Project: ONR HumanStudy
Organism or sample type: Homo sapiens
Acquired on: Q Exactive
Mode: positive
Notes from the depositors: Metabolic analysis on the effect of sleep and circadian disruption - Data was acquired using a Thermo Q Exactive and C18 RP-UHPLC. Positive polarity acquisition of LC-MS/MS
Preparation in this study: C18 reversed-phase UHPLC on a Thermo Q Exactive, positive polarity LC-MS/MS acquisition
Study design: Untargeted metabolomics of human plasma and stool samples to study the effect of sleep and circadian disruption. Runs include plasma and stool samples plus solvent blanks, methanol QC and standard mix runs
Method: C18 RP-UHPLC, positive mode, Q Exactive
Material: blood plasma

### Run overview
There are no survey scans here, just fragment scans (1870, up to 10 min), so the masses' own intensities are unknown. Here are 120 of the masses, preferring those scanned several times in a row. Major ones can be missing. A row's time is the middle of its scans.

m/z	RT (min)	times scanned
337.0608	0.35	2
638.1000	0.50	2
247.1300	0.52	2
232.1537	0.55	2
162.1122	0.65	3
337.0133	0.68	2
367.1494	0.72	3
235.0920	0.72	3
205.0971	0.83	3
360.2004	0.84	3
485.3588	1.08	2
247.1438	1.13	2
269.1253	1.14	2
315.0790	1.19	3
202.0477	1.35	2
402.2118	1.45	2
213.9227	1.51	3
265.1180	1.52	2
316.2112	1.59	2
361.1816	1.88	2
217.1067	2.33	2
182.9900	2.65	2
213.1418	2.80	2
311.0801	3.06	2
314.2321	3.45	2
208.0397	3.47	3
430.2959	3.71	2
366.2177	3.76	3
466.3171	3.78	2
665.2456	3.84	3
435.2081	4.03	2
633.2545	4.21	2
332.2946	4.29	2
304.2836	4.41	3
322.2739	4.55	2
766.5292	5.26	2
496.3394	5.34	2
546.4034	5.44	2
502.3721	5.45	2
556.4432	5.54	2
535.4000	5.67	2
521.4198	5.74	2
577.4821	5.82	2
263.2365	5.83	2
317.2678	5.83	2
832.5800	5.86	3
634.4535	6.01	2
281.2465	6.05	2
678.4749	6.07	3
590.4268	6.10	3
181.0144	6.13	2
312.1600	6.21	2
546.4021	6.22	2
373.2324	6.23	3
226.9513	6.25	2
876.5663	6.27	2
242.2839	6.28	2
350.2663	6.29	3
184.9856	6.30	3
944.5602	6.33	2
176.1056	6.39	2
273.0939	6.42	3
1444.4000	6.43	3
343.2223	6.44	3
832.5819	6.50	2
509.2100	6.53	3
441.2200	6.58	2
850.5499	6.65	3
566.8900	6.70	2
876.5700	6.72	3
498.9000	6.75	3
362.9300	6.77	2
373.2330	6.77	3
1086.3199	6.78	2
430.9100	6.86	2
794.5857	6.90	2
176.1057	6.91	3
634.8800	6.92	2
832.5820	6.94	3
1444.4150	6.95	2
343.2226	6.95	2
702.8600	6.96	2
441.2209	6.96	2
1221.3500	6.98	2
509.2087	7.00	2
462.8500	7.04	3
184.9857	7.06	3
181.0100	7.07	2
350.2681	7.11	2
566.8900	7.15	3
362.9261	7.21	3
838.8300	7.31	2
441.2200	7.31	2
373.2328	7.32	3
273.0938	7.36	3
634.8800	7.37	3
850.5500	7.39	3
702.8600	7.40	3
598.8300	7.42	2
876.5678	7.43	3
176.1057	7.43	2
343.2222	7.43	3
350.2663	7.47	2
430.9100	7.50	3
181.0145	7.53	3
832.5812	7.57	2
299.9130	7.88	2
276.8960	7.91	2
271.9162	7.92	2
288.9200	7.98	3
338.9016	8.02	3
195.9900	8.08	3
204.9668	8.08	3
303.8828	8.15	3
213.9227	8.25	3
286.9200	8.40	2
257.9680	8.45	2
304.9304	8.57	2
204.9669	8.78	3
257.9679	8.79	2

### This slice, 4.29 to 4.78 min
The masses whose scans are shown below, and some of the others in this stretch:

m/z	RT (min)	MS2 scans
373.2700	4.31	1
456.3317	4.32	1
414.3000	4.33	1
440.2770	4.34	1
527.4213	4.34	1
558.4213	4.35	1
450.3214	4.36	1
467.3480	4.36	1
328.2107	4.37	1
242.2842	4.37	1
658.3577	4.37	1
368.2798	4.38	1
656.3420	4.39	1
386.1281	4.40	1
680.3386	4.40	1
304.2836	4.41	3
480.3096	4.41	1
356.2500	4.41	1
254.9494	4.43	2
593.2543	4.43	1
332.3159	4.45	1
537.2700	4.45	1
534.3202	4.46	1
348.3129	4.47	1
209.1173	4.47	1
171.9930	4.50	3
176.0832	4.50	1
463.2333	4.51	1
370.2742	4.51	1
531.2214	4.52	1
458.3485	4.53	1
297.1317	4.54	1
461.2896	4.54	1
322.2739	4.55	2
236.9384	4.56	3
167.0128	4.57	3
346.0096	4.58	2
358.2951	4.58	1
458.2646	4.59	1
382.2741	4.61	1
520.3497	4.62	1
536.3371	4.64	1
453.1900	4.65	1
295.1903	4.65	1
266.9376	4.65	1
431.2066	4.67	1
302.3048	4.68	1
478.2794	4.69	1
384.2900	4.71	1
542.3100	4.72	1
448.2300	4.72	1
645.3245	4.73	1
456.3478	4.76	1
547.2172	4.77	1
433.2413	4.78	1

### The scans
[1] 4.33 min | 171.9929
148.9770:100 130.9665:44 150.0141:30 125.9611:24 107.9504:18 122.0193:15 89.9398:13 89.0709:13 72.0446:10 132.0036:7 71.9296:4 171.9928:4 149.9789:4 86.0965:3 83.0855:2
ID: Likely inorganic or metal-containing ion.

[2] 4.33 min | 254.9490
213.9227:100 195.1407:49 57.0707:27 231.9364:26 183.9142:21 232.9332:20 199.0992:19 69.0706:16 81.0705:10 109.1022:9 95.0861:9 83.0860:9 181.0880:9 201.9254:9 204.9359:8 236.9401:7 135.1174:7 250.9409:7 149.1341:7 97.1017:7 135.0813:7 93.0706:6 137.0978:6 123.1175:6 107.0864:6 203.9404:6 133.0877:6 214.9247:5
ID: Likely inorganic or metal-containing ion.

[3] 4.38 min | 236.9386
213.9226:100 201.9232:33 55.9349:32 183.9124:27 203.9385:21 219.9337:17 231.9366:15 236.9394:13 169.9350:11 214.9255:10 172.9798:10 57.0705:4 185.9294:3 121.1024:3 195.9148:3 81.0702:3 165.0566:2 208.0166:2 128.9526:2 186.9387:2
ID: Likely inorganic or metal-containing ion.

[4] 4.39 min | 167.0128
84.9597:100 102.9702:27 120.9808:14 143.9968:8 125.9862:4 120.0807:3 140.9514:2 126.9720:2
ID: Likely inorganic or metal-containing ion.

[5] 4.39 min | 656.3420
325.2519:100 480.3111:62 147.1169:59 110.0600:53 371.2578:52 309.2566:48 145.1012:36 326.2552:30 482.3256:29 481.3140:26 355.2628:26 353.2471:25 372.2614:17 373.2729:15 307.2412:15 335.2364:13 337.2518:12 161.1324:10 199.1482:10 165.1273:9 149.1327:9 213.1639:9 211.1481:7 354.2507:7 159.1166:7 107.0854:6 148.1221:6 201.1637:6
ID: Mass differences fit C6H8O6 to 480.3111. Small ions: 161.1324 C12H17+, 159.1166 C12H15+, 149.1327 C11H17+, 147.1169 C11H15+, 145.1012 C11H13+, 107.0854 C8H11+.

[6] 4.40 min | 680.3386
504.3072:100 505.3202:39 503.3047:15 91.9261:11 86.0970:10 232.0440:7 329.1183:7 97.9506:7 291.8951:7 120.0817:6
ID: Likely formula C36H51NO10 ([M+Na]+, ion C36H51NNaO10+). Another ion of the same compound would help confirm this.
Assigned peaks:
- 86.0970 = C5H12N+
- 120.0817 = C8H10N+
- 504.3072 = C30H43NNaO4+ (loss of C6H8O6)

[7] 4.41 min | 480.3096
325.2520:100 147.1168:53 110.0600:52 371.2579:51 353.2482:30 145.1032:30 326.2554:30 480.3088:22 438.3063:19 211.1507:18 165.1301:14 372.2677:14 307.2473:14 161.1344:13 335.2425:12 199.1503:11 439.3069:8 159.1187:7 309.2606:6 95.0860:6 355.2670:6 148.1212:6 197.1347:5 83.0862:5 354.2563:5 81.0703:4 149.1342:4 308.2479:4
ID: Likely formula C30H41NO4 ([M+H]+, ion C30H42NO4+).
Candidates for C30H41NO4 [M+H]+, with the chance of each:
- 0.09 CC(CCC(=O)Nc1ccc(O)cc1)C1CCC2C3CCC4CC(=O)CCC4(C)C3CC(=O)C12C (in silico)
- 0.06 CC(CCC(=O)Nc1ccccc1O)C1CCC2C3CCC4CC(=O)CCC4(C)C3CC(=O)C12C (in silico)
- 0.85 other
Assigned peaks:
- 81.0703 = C6H9+
- 83.0862 = C6H11+
- 95.0860 = C7H11+
- 110.0600 = C6H8NO+
- 147.1168 = C11H15+
- 325.2520 = C23H33O+ (loss of C7H9NO3)
- 353.2482 = C24H33O2+ (loss of C6H9NO2)
- 371.2579 = C24H35O3+ (loss of C6H7NO)
- 372.2677 = C27H34N+ (loss of C3H8O4)
- 480.3088 = C30H42NO4+ (precursor)

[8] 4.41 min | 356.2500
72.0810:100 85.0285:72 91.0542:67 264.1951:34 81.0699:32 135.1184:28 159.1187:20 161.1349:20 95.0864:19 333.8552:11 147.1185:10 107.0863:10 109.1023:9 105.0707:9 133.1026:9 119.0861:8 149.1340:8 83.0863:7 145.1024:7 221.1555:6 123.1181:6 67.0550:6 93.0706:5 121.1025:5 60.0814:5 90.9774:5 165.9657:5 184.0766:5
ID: Small ions: 119.0861 C9H11+, 107.0863 C8H11+, 105.0707 C8H9+, 95.0864 C7H11+, 93.0706 C7H9+, 91.0542 C7H7+, 85.0285 C4H5O2+, 83.0863 C6H11+, 81.0699 C6H9+, 72.0810 C4H10N+, 67.0550 C5H7+, 60.0814 C3H10N+. Commonly read as 91.0542 (benzyl or tropylium), 85.0285 (the acylcarnitine marker), though other structures fit.

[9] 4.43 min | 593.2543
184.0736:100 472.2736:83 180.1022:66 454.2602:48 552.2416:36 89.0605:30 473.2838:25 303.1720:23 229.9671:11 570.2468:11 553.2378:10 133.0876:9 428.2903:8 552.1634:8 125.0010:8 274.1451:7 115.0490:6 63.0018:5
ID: Small ions: 115.0490 C4H7N2O2+, 89.0605 C4H9O2+. Commonly read as 89.0605 (polyethylene glycol unit), though other structures fit. Ranked ion formulas (unconfirmed): C30H42KN4O4S+ 0.47.

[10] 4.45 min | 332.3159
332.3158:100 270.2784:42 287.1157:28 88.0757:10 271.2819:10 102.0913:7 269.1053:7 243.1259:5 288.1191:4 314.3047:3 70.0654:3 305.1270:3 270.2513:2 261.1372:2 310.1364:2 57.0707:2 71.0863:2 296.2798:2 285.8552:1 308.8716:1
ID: Tentative composition C19H42NO3+.
Assigned peaks:
- 57.0707 = C4H9+
- 70.0654 = C4H8N+
- 71.0863 = C5H11+
- 88.0757 = C4H10NO+
- 102.0913 = C5H12NO+
- 270.2784 = C17H36NO+ (loss of C2H6O2)
- 314.3047 = C19H40NO2+ (loss of H2O)
- 332.3158 = C19H42NO3+ (precursor)

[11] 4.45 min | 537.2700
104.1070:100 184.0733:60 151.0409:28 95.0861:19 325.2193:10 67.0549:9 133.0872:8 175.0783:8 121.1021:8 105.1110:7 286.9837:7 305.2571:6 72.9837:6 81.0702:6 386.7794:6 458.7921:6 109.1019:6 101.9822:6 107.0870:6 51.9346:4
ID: Small ions: 121.1021 C9H13+, 109.1019 C8H13+, 104.1070 C5H14NO+, 95.0861 C7H11+, 81.0702 C6H9+, 67.0549 C5H7+. Commonly read as 104.1070 (choline), though other structures fit.

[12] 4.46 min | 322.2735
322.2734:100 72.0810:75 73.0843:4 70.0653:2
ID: Likely formula C20H35NO2 ([M+H]+, ion C20H36NO2+).
Candidates for C20H35NO2 [M+H]+, with the chance of each:
- 0.36 CN(C)CCOCCOc1ccc(C(C)(C)CC(C)(C)C)cc1
- 0.07 N,N-dimethyl-2-[2-(4-octylphenoxy)ethoxy]ethanamine, CCCCCCCCc1ccc(OCCOCCN(C)C)cc1
- 0.03 CC(C)Cc1ccc(CC(C)C)c(OCCOCCN(C)C)c1
- 0.54 other
Assigned peaks:
- 72.0810 = C4H10N+
- 322.2734 = C20H36NO2+ (precursor)

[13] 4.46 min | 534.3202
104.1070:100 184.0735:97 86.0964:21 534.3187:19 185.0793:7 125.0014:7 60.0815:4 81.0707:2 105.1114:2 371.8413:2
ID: Probably PC 18:2, C26H48NO8P, as [M+H]+.
Assigned peaks:
- 86.0964 = C5H12N+
- 104.1070 = C5H14NO+
- 184.0735 = C5H15NO4P+
- 534.3187 = C26H49NO8P+ (precursor)

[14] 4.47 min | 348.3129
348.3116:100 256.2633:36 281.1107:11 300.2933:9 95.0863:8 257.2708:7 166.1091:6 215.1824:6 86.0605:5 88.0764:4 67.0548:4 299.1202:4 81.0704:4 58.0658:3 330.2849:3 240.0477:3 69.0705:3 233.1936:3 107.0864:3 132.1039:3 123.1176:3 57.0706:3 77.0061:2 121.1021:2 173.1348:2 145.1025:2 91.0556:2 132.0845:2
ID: Small ions: 123.1176 C9H15+, 121.1021 C9H13+, 107.0864 C8H11+, 95.0863 C7H11+, 88.0764 C4H10NO+, 86.0605 C4H8NO+, 81.0704 C6H9+, 69.0705 C5H9+, 67.0548 C5H7+, 58.0658 C3H8N+, 57.0706 C4H9+. Ranked ion formulas (unconfirmed): C19H42NO4+ 0.14.

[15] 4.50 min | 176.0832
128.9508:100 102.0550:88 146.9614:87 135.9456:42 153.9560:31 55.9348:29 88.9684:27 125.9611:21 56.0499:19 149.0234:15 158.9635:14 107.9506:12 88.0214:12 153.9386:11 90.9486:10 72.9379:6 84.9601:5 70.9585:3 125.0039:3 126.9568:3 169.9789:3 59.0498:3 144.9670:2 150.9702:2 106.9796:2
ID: Reads as calcium adduct ion (CaC5H16N2O2+).

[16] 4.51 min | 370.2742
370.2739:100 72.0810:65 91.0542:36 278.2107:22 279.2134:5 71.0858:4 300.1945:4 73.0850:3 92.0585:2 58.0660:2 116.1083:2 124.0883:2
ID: [M]+ of C24H36NO2; best candidate, uncertain: CCC(C)(C)c1ccc(OCCOCC[N+](C)(C)Cc2ccccc2)cc1. Class: Benzene and substituted derivatives.
Candidates for C24H36NO2 [M]+, with the chance of each:
- 0.63 CCC(C)(C)c1ccc(OCCOCC[N+](C)(C)Cc2ccccc2)cc1
- 0.37 other
Assigned peaks:
- 71.0858 = C5H11+
- 72.0810 = C4H10N+
- 91.0542 = C7H7+
- 278.2107 = C17H28NO2+ (loss of C7H8)
- 300.1945 = C19H26NO2+ (loss of C5H10)
- 370.2739 = C24H36NO2+ (precursor)

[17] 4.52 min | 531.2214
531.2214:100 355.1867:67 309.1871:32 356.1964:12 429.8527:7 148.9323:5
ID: Likely formula C26H36O10 ([M+Na]+, ion C26H36NaO10+).
Assigned peaks:
- 355.1867 = C20H28NaO4+ (loss of C6H8O6)
- 531.2214 = C26H36NaO10+ (precursor)

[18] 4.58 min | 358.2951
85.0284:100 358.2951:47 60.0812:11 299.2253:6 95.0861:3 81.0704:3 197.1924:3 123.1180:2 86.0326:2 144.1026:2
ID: Composition C20H40NO4+; not identified further.
Assigned peaks:
- 60.0812 = C3H10N+
- 85.0284 = C4H5O2+
- 358.2951 = C20H40NO4+ (precursor)

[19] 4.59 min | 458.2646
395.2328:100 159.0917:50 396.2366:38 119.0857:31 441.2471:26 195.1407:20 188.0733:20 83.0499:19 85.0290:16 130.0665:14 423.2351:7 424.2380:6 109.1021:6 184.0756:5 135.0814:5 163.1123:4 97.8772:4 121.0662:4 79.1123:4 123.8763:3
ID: Tentative composition C22H40N3O5S+. This scan alone may not settle the call.

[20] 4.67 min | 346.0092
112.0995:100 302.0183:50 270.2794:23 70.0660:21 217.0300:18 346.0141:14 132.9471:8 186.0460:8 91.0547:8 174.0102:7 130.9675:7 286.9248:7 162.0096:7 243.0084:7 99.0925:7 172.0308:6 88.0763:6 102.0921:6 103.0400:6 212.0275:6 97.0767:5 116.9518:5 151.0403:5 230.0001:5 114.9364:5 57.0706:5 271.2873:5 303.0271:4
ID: Mass differences fit CO2 to 302.0183. Small ions: 102.0921 C5H12NO+, 99.0925 C5H11N2+, 97.0767 C5H9N2+, 91.0547 C7H7+, 88.0763 C4H10NO+, 70.0660 C4H8N+. Commonly read as 70.0660 (proline immonium), though other structures fit.

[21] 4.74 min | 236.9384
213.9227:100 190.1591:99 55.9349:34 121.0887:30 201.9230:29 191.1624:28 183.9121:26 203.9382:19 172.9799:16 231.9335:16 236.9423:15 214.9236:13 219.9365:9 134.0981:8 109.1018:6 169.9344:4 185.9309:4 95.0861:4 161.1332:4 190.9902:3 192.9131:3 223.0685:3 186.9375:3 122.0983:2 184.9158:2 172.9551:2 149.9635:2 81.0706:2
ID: Reads as iron adduct ion (FeC4H7NO5S+).

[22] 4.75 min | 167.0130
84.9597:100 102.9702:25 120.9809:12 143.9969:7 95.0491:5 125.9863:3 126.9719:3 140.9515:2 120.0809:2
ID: Likely inorganic or metal-containing ion.

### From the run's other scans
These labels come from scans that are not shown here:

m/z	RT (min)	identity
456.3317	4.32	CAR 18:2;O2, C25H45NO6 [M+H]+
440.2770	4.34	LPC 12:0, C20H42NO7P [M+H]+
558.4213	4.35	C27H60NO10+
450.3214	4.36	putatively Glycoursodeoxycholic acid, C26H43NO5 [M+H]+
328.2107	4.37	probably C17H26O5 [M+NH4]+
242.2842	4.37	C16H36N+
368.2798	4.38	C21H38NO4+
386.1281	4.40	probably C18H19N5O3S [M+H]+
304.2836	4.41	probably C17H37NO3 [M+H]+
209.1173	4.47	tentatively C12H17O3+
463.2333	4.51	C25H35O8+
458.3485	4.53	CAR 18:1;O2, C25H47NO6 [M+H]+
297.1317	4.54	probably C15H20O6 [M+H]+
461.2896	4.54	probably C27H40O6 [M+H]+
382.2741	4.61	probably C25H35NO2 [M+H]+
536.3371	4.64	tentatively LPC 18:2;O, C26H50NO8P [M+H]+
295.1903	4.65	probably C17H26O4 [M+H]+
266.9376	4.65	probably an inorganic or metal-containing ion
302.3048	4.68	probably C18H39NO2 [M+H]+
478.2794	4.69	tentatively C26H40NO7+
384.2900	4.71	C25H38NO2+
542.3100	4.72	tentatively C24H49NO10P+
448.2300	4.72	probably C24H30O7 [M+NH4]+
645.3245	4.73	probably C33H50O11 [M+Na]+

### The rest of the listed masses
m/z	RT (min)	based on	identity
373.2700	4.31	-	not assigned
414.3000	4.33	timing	probably [M+H-2H2O]+ of the molecule that gives 450.3214 (putatively Glycoursodeoxycholic acid)
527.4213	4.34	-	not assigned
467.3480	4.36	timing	probably [M+NH4]+ of the molecule that gives 450.3214 (putatively Glycoursodeoxycholic acid)
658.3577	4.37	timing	probably [M+H]+ of the molecule that gives 680.3386 (C36H51NO10)
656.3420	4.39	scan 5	not assigned
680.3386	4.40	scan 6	probably C36H51NO10 [M+Na]+
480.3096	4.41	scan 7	probably C30H41NO4 [M+H]+
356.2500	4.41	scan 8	not assigned
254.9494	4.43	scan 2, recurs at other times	probably an inorganic or metal-containing ion (perhaps background, or a peak's tail)
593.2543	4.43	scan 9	not assigned
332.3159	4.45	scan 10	tentatively C19H42NO3+
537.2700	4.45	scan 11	not assigned
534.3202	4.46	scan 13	likely PC 18:2, C26H48NO8P [M+H]+
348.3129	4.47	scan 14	not assigned
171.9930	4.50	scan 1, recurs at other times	probably an inorganic or metal-containing ion (perhaps background, or a peak's tail)
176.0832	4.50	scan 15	probably a calcium adduct ion
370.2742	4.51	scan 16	tentatively CCC(C)(C)c1ccc(OCCOCC[N+](C)(C)Cc2ccccc2)cc1, C24H36NO2 [M]+
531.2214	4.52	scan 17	probably C26H36O10 [M+Na]+
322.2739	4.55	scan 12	probably C20H35NO2 [M+H]+
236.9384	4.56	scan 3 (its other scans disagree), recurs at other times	probably an inorganic or metal-containing ion (perhaps background, or a peak's tail)
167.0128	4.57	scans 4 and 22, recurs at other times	probably an inorganic or metal-containing ion (perhaps background, or a peak's tail)
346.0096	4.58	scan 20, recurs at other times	not assigned (perhaps background, or a peak's tail)
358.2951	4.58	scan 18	C20H40NO4+
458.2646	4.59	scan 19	tentatively C22H40N3O5S+
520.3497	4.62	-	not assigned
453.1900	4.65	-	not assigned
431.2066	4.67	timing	probably [M+H]+ of the molecule that gives 448.2300 (C24H30O7)
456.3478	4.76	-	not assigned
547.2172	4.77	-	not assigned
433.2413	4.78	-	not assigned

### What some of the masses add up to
- At 4.36 min, 3 masses probably come from one molecule, putatively Glycoursodeoxycholic acid (C26H43NO5): 450.3214 [M+H]+, 467.3480 [M+NH4]+ and 414.3000 [M+H-2H2O]+.
- At 4.40 min, 2 masses probably come from one molecule, C36H51NO10: 680.3386 [M+Na]+ and 658.3577 [M+H]+.
- At 4.72 min, 2 masses probably come from one molecule, C24H30O7: 448.2300 [M+NH4]+ and 431.2066 [M+H]+.